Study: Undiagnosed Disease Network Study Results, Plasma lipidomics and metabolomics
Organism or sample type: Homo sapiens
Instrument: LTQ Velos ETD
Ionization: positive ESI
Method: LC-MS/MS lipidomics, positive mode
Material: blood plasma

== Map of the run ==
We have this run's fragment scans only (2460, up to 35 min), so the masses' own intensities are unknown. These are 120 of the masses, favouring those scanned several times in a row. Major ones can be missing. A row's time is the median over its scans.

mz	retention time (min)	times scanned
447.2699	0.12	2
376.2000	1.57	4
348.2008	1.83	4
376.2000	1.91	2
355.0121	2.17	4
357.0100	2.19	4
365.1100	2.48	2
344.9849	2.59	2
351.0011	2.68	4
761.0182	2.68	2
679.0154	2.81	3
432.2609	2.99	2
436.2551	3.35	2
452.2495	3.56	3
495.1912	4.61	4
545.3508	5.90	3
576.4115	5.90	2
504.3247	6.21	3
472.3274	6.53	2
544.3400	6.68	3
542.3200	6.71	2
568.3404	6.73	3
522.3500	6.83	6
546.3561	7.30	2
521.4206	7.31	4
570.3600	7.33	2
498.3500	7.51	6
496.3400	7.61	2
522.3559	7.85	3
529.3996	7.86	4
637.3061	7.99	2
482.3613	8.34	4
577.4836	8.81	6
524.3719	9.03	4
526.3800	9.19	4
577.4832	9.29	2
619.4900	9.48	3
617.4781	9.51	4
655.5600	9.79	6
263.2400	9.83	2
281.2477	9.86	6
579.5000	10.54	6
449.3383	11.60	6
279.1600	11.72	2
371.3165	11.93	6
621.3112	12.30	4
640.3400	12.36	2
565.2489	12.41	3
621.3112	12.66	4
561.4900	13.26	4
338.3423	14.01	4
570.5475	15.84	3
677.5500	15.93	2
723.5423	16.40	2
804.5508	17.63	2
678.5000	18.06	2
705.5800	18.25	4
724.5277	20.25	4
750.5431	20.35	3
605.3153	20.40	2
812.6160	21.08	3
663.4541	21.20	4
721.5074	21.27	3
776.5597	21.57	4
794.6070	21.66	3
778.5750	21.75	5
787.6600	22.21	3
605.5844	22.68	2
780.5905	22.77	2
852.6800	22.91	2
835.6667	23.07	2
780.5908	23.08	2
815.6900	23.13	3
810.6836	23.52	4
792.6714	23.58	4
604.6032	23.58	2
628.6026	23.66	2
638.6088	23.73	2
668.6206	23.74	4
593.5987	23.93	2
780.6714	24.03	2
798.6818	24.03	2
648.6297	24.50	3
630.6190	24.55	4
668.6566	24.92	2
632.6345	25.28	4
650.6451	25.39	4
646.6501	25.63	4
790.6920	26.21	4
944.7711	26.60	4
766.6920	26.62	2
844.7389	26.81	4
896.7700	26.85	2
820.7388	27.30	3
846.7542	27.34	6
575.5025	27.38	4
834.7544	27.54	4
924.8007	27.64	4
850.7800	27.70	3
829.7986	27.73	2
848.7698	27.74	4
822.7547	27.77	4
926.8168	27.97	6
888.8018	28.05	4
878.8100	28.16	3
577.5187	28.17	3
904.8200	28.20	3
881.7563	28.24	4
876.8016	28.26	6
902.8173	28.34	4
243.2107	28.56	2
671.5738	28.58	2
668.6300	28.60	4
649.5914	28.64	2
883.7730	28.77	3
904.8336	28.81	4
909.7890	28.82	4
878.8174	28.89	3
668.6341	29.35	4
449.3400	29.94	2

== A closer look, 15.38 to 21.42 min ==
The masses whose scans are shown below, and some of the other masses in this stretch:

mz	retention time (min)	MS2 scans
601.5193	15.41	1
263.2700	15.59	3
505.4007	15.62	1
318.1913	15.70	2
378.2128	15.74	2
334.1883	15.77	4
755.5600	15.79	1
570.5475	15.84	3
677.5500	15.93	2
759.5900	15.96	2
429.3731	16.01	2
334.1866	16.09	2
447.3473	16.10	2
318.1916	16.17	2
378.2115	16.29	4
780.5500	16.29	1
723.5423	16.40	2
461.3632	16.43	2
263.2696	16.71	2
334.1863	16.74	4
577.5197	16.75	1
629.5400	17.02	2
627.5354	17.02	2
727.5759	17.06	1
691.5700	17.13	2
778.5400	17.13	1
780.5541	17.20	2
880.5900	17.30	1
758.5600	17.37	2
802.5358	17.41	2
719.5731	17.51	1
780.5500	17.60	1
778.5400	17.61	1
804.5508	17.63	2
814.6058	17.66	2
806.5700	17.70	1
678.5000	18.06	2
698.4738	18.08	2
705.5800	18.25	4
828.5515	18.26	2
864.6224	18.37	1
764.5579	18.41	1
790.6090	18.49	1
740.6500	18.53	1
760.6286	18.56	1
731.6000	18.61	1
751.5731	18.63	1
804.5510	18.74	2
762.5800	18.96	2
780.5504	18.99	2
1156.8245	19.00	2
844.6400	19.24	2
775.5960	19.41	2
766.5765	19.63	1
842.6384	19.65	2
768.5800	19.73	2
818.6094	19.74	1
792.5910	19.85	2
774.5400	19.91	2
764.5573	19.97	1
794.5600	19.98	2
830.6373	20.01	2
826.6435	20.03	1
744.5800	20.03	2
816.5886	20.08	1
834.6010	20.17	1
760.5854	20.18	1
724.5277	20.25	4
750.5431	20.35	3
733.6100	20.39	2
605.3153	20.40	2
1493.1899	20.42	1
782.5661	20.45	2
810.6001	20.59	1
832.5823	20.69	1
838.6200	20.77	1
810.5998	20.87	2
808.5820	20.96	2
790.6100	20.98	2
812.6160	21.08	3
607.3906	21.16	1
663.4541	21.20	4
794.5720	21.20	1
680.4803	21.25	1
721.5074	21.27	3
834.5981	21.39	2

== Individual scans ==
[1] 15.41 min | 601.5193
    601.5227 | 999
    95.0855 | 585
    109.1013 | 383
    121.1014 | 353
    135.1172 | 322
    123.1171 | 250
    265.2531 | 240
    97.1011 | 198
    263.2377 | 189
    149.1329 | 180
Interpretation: C39H69O4+; most likely C39H70O5 as [M+H-H2O]+. No structure assigned. (p = 0.83).
Fragment ions:
95.0855: C7H11+
97.1011: C7H13+
109.1013: C8H13+
121.1014: C9H13+
123.1171: C9H15+
135.1172: C10H15+
149.1329: C11H17+
263.2377: C18H31O+
265.2531: C18H33O+
601.5227: C39H69O4+ precursor

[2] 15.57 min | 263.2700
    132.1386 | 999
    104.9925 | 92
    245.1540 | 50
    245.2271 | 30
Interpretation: Ion formula probably C14H35N2O2+. (p = 0.74).
Fragment ions:
132.1386: C7H18NO+

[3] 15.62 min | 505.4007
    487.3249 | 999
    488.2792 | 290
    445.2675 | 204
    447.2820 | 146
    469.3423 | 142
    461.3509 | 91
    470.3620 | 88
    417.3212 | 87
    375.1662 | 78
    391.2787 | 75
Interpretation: Ion formula probably C30H53N2O4+. This scan alone may not settle the call.

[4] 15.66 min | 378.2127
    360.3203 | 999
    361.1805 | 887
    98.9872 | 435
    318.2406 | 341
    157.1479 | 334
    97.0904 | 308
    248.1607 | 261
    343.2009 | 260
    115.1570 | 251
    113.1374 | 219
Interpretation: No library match. No formula scored well.

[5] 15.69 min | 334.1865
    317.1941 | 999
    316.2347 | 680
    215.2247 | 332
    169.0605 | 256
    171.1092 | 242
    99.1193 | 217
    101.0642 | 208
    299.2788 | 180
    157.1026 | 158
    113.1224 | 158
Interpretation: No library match. No formula scored well. Low-mass fragments fit 169.0605 C7H9N2O3+.

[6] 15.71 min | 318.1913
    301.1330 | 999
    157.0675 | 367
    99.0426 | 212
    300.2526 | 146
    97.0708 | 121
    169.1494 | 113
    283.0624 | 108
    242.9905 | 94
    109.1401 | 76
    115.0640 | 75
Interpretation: The ion is C15H28NO6+. This scan alone may not settle the call. Much of the strong signal is not assigned to this ion.

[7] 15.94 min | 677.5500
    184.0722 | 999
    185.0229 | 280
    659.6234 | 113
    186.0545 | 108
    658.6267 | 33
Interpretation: Reads as inorganic or metal-containing ion. This scan alone may not settle the call. (p = 0.74)

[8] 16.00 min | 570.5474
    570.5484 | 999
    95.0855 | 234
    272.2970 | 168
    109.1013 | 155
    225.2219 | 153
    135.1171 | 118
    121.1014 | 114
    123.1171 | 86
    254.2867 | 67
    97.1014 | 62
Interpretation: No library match. No formula scored well. Low-mass fragments fit 135.1171 C10H15+, 123.1171 C9H15+, 121.1014 C9H13+, 109.1013 C8H13+, 97.1014 C7H13+, 95.0855 C7H11+.

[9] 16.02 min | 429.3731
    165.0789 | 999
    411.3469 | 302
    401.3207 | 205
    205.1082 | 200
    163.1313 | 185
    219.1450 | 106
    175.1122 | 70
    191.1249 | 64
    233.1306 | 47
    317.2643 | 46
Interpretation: The ion is C29H49O2+. This scan alone may not settle the call. Much of the strong signal is not assigned to this ion.

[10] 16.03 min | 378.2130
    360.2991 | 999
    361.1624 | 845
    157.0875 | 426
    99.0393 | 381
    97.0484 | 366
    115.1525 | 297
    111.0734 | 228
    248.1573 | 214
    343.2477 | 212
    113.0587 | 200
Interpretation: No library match. No formula scored well.

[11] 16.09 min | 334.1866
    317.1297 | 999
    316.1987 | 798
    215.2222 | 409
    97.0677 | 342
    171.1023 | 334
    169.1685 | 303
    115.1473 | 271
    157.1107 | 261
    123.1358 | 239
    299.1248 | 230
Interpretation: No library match. No formula scored well. Low-mass fragments fit 171.1023 C9H15O3+.

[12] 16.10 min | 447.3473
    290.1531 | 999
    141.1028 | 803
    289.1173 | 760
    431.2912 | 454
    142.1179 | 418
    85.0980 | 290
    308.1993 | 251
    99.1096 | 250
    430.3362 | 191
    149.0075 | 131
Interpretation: Ion formula probably C28H47O4+. Much of the strong signal is not assigned to this ion.

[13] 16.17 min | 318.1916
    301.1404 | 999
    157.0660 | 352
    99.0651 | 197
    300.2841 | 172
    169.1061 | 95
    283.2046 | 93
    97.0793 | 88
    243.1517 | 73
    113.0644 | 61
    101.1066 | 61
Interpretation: The ion is C15H28NO6+. This scan alone may not settle the call. Much of the strong signal is not assigned to this ion.

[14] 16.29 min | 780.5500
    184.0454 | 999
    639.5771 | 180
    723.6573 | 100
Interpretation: Ion formula probably C44H79NO8P+. This scan alone may not settle the call.

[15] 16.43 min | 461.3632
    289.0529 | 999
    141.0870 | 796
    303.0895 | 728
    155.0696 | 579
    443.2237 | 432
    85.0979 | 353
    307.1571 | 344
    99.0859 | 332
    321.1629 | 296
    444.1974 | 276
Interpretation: Ion formula probably C29H49O4+. This scan alone may not settle the call. Much of the strong signal is not assigned to this ion.

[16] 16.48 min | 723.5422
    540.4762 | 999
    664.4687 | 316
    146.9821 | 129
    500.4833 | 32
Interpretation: Tentatively the lipid SM 34:2;O2 (C39H77N2O6P, [M+Na]+). (p = 0.54).
Fragment ions:
146.9821: C2H5NaO4P+
664.4687: C36H68NNaO6P+

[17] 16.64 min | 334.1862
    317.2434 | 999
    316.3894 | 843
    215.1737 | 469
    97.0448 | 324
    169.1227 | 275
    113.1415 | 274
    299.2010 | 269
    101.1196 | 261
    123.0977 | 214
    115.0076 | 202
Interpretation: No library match. No formula scored well. Low-mass fragments fit 169.1227 C10H17O2+.

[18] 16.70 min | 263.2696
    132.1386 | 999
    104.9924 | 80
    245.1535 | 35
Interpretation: Ion formula probably C14H35N2O2+. (p = 0.74).
Fragment ions:
132.1386: C7H18NO+

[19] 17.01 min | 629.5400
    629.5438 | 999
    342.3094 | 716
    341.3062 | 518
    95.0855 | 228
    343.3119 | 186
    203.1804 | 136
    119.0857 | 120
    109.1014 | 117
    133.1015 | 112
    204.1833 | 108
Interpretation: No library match. No formula scored well. Low-mass fragments fit 133.1015 C10H13+, 119.0857 C9H11+, 109.1014 C8H13+, 95.0855 C7H11+.

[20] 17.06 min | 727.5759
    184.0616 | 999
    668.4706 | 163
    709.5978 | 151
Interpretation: The ion is C41H80N2O6P+. This scan alone may not settle the call.

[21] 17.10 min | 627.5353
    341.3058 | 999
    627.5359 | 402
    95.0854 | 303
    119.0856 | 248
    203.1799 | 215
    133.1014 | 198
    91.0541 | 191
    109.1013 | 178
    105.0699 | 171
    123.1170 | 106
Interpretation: Ion formula probably C41H71O4+.
Fragment ions:
91.0541: C7H7+
95.0854: C7H11+
105.0699: C8H9+
109.1013: C8H13+
119.0856: C9H11+
123.1170: C9H15+
133.1014: C10H13+
203.1799: C15H23+
341.3058: C21H41O3+
627.5359: C41H71O4+ precursor

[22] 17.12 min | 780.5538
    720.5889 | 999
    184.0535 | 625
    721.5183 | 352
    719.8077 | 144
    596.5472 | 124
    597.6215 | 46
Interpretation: Ion formula probably C44H79NO8P+. This scan alone may not settle the call.

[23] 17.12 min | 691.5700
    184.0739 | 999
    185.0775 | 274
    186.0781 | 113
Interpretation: Reads as inorganic or metal-containing ion. This scan alone may not settle the call. (p = 0.56)

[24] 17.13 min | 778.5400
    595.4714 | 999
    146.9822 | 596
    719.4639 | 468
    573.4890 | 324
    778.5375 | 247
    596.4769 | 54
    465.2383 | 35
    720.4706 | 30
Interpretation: Ion formula probably C42H78NNaO8P+. (p = 0.51). Likely class: Glycerophospholipids.
Fragment ions:
146.9822: C2H5NaO4P+
719.4639: C39H69NaO8P+
778.5375: C42H78NNaO8P+ precursor

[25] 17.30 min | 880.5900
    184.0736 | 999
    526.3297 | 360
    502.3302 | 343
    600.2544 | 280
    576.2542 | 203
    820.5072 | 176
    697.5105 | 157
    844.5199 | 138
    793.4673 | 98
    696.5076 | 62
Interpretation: Ion formula probably C45H87NO13P+. This scan alone may not settle the call. (p = 0.75).
Fragment ions:
184.0736: C5H15NO4P+
502.3302: C26H49NO6P+
696.5076: C39H70NO9+
820.5072: C42H77O13P+•

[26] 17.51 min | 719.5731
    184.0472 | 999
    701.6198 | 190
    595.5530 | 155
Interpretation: Tentatively the lipid SM 34:1;O3 (C39H79N2O7P, [M+H]+). This scan alone may not settle the call. (p = 0.63).
Fragment ions:
184.0472: C7H8N2O4+•

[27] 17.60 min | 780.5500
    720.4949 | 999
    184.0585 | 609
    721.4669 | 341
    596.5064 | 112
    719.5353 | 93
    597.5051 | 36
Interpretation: Probably PC 36:5, C44H78NO8P, as [M+H]+. (p = 0.77).
Fragment ions:
596.5064: C39H66NO3+
719.5353: C43H76O6P+
720.4949: C41H71NO7P+

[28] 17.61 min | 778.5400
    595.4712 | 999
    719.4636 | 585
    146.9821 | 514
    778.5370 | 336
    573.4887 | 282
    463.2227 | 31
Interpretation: Ion formula probably C42H78NNaO8P+. (p = 0.51).
Fragment ions:
146.9821: C2H5NaO4P+
719.4636: C39H69NaO8P+
778.5370: C42H78NNaO8P+ precursor

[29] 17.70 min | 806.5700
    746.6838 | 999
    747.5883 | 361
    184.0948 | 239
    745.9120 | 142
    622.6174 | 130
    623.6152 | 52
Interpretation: Ion formula probably C46H81NO8P+. This scan alone may not settle the call. Much of the strong signal is not assigned to this ion.

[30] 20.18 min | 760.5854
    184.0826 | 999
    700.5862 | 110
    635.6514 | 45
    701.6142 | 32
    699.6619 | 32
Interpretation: Ion formula probably C42H83NO8P+.

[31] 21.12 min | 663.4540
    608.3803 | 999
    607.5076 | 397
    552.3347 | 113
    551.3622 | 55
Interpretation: The ion is C42H64O4P+. This scan alone may not settle the call. Much of the strong signal is not assigned to this ion.

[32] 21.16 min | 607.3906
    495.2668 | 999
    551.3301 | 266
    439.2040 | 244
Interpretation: C38H56O4P+; most likely C38H55O4P as [M+H]+. No structure assigned. (p = 0.88). Likely class: Organic phosphoric acids and derivatives.
Candidates for C38H55O4P [M+H]+, with the chance of each:
CC(C)(C)c1ccc(OP(=O)(Oc2ccc(C(C)(C)C)cc2C(C)(C)C)Oc2ccc(C(C)(C)C)cc2C(C)(C)C)cc1 (in silico), p=0.16
(2-tert-butylphenyl) bis(2,4-ditert-butylphenyl) phosphate, CC(C)(C)c1ccc(OP(=O)(Oc2ccccc2C(C)(C)C)Oc2ccc(C(C)(C)C)cc2C(C)(C)C)c(C(C)(C)C)c1, p=0.04
other, p=0.80
Fragment ions:
439.2040: C26H32O4P+
495.2668: C30H40O4P+
551.3301: C34H48O4P+

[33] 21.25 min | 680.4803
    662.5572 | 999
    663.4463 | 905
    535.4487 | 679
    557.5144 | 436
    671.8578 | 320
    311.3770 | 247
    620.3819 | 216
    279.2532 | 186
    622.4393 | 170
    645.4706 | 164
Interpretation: The ion is C42H67NO4P+. This ion alone may not settle the call.

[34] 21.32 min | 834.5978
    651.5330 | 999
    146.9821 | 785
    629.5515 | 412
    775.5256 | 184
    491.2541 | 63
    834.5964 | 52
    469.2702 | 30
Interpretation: Ion formula probably C46H86NNaO8P+. (p = 0.59).
Fragment ions:
146.9821: C2H5NaO4P+
491.2541: C25H41NaO6P+
775.5256: C43H77NaO8P+
834.5964: C46H86NNaO8P+ precursor

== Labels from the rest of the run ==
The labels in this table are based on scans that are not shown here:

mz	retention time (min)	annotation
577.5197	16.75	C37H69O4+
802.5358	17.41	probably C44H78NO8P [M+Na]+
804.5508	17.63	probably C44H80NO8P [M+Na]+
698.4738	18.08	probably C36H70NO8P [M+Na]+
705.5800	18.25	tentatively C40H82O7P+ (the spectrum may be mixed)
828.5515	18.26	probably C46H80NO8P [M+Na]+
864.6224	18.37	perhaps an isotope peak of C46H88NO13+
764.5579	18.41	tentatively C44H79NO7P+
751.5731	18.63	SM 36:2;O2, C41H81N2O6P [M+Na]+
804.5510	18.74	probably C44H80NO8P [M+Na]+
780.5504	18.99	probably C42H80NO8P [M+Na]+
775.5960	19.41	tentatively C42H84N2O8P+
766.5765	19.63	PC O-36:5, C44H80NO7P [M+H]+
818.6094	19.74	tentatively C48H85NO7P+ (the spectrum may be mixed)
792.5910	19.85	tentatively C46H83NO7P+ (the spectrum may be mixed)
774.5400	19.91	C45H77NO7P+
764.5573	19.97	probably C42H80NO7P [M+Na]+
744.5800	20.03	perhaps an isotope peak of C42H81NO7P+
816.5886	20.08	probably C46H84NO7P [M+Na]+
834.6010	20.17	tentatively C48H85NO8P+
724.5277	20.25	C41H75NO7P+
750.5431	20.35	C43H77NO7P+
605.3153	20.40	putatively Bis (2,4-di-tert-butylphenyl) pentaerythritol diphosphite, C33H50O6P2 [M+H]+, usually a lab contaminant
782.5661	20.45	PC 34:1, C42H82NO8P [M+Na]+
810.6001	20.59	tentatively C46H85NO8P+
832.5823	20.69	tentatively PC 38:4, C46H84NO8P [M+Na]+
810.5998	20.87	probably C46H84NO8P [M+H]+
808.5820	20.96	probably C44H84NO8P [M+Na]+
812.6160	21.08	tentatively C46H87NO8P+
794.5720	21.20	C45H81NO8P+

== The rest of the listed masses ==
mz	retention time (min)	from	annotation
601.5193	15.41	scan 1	probably C39H70O5 [M+H-H2O]+
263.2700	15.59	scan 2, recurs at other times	tentatively C14H35N2O2+ (perhaps background, or a peak's tail)
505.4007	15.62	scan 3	tentatively C30H53N2O4+
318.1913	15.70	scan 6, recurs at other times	probably C15H28NO6+ (the spectrum may be mixed) (perhaps background, or a peak's tail)
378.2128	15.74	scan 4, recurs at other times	not assigned (perhaps background, or a peak's tail)
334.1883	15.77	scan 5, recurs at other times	not assigned (perhaps background, or a peak's tail)
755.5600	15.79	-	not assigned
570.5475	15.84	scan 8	not assigned
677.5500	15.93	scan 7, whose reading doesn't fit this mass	not assigned
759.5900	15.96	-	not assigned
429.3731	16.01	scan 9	probably C29H49O2+ (the spectrum may be mixed)
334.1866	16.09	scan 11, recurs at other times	not assigned (perhaps background, or a peak's tail)
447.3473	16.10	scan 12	tentatively C28H47O4+ (the spectrum may be mixed)
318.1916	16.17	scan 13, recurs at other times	probably C15H28NO6+ (the spectrum may be mixed) (perhaps background, or a peak's tail)
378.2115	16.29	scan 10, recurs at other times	not assigned (perhaps background, or a peak's tail)
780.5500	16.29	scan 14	tentatively C44H79NO8P+
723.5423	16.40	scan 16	tentatively SM 34:2;O2, C39H77N2O6P [M+Na]+
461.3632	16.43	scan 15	tentatively C29H49O4+ (the spectrum may be mixed)
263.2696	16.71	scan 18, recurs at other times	tentatively C14H35N2O2+ (perhaps background, or a peak's tail)
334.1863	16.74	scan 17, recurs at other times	not assigned (perhaps background, or a peak's tail)
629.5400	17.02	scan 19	not assigned
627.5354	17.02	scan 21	tentatively C41H71O4+
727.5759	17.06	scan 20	probably C41H80N2O6P+
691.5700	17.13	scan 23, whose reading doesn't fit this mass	not assigned
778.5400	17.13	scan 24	tentatively C42H78NNaO8P+
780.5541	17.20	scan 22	tentatively C44H79NO8P+
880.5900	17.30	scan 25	tentatively C45H87NO13P+
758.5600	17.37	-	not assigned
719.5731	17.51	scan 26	tentatively SM 34:1;O3, C39H79N2O7P [M+H]+
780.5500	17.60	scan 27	likely PC 36:5, C44H78NO8P [M+H]+
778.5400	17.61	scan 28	tentatively C42H78NNaO8P+
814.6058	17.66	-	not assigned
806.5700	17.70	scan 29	tentatively C46H81NO8P+ (the spectrum may be mixed)
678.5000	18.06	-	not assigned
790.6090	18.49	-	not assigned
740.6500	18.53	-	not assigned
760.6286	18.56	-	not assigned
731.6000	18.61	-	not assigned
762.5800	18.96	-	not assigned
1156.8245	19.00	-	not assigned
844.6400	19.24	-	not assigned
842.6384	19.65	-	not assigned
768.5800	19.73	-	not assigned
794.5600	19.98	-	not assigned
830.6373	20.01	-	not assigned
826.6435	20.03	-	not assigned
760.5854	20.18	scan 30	tentatively C42H83NO8P+
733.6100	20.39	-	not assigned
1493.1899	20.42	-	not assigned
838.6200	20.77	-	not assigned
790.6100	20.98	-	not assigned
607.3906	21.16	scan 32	probably C38H55O4P [M+H]+
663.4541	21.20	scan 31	probably C42H64O4P+ (the spectrum may be mixed)
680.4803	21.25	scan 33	probably C42H67NO4P+
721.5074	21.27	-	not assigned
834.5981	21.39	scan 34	tentatively C46H86NNaO8P+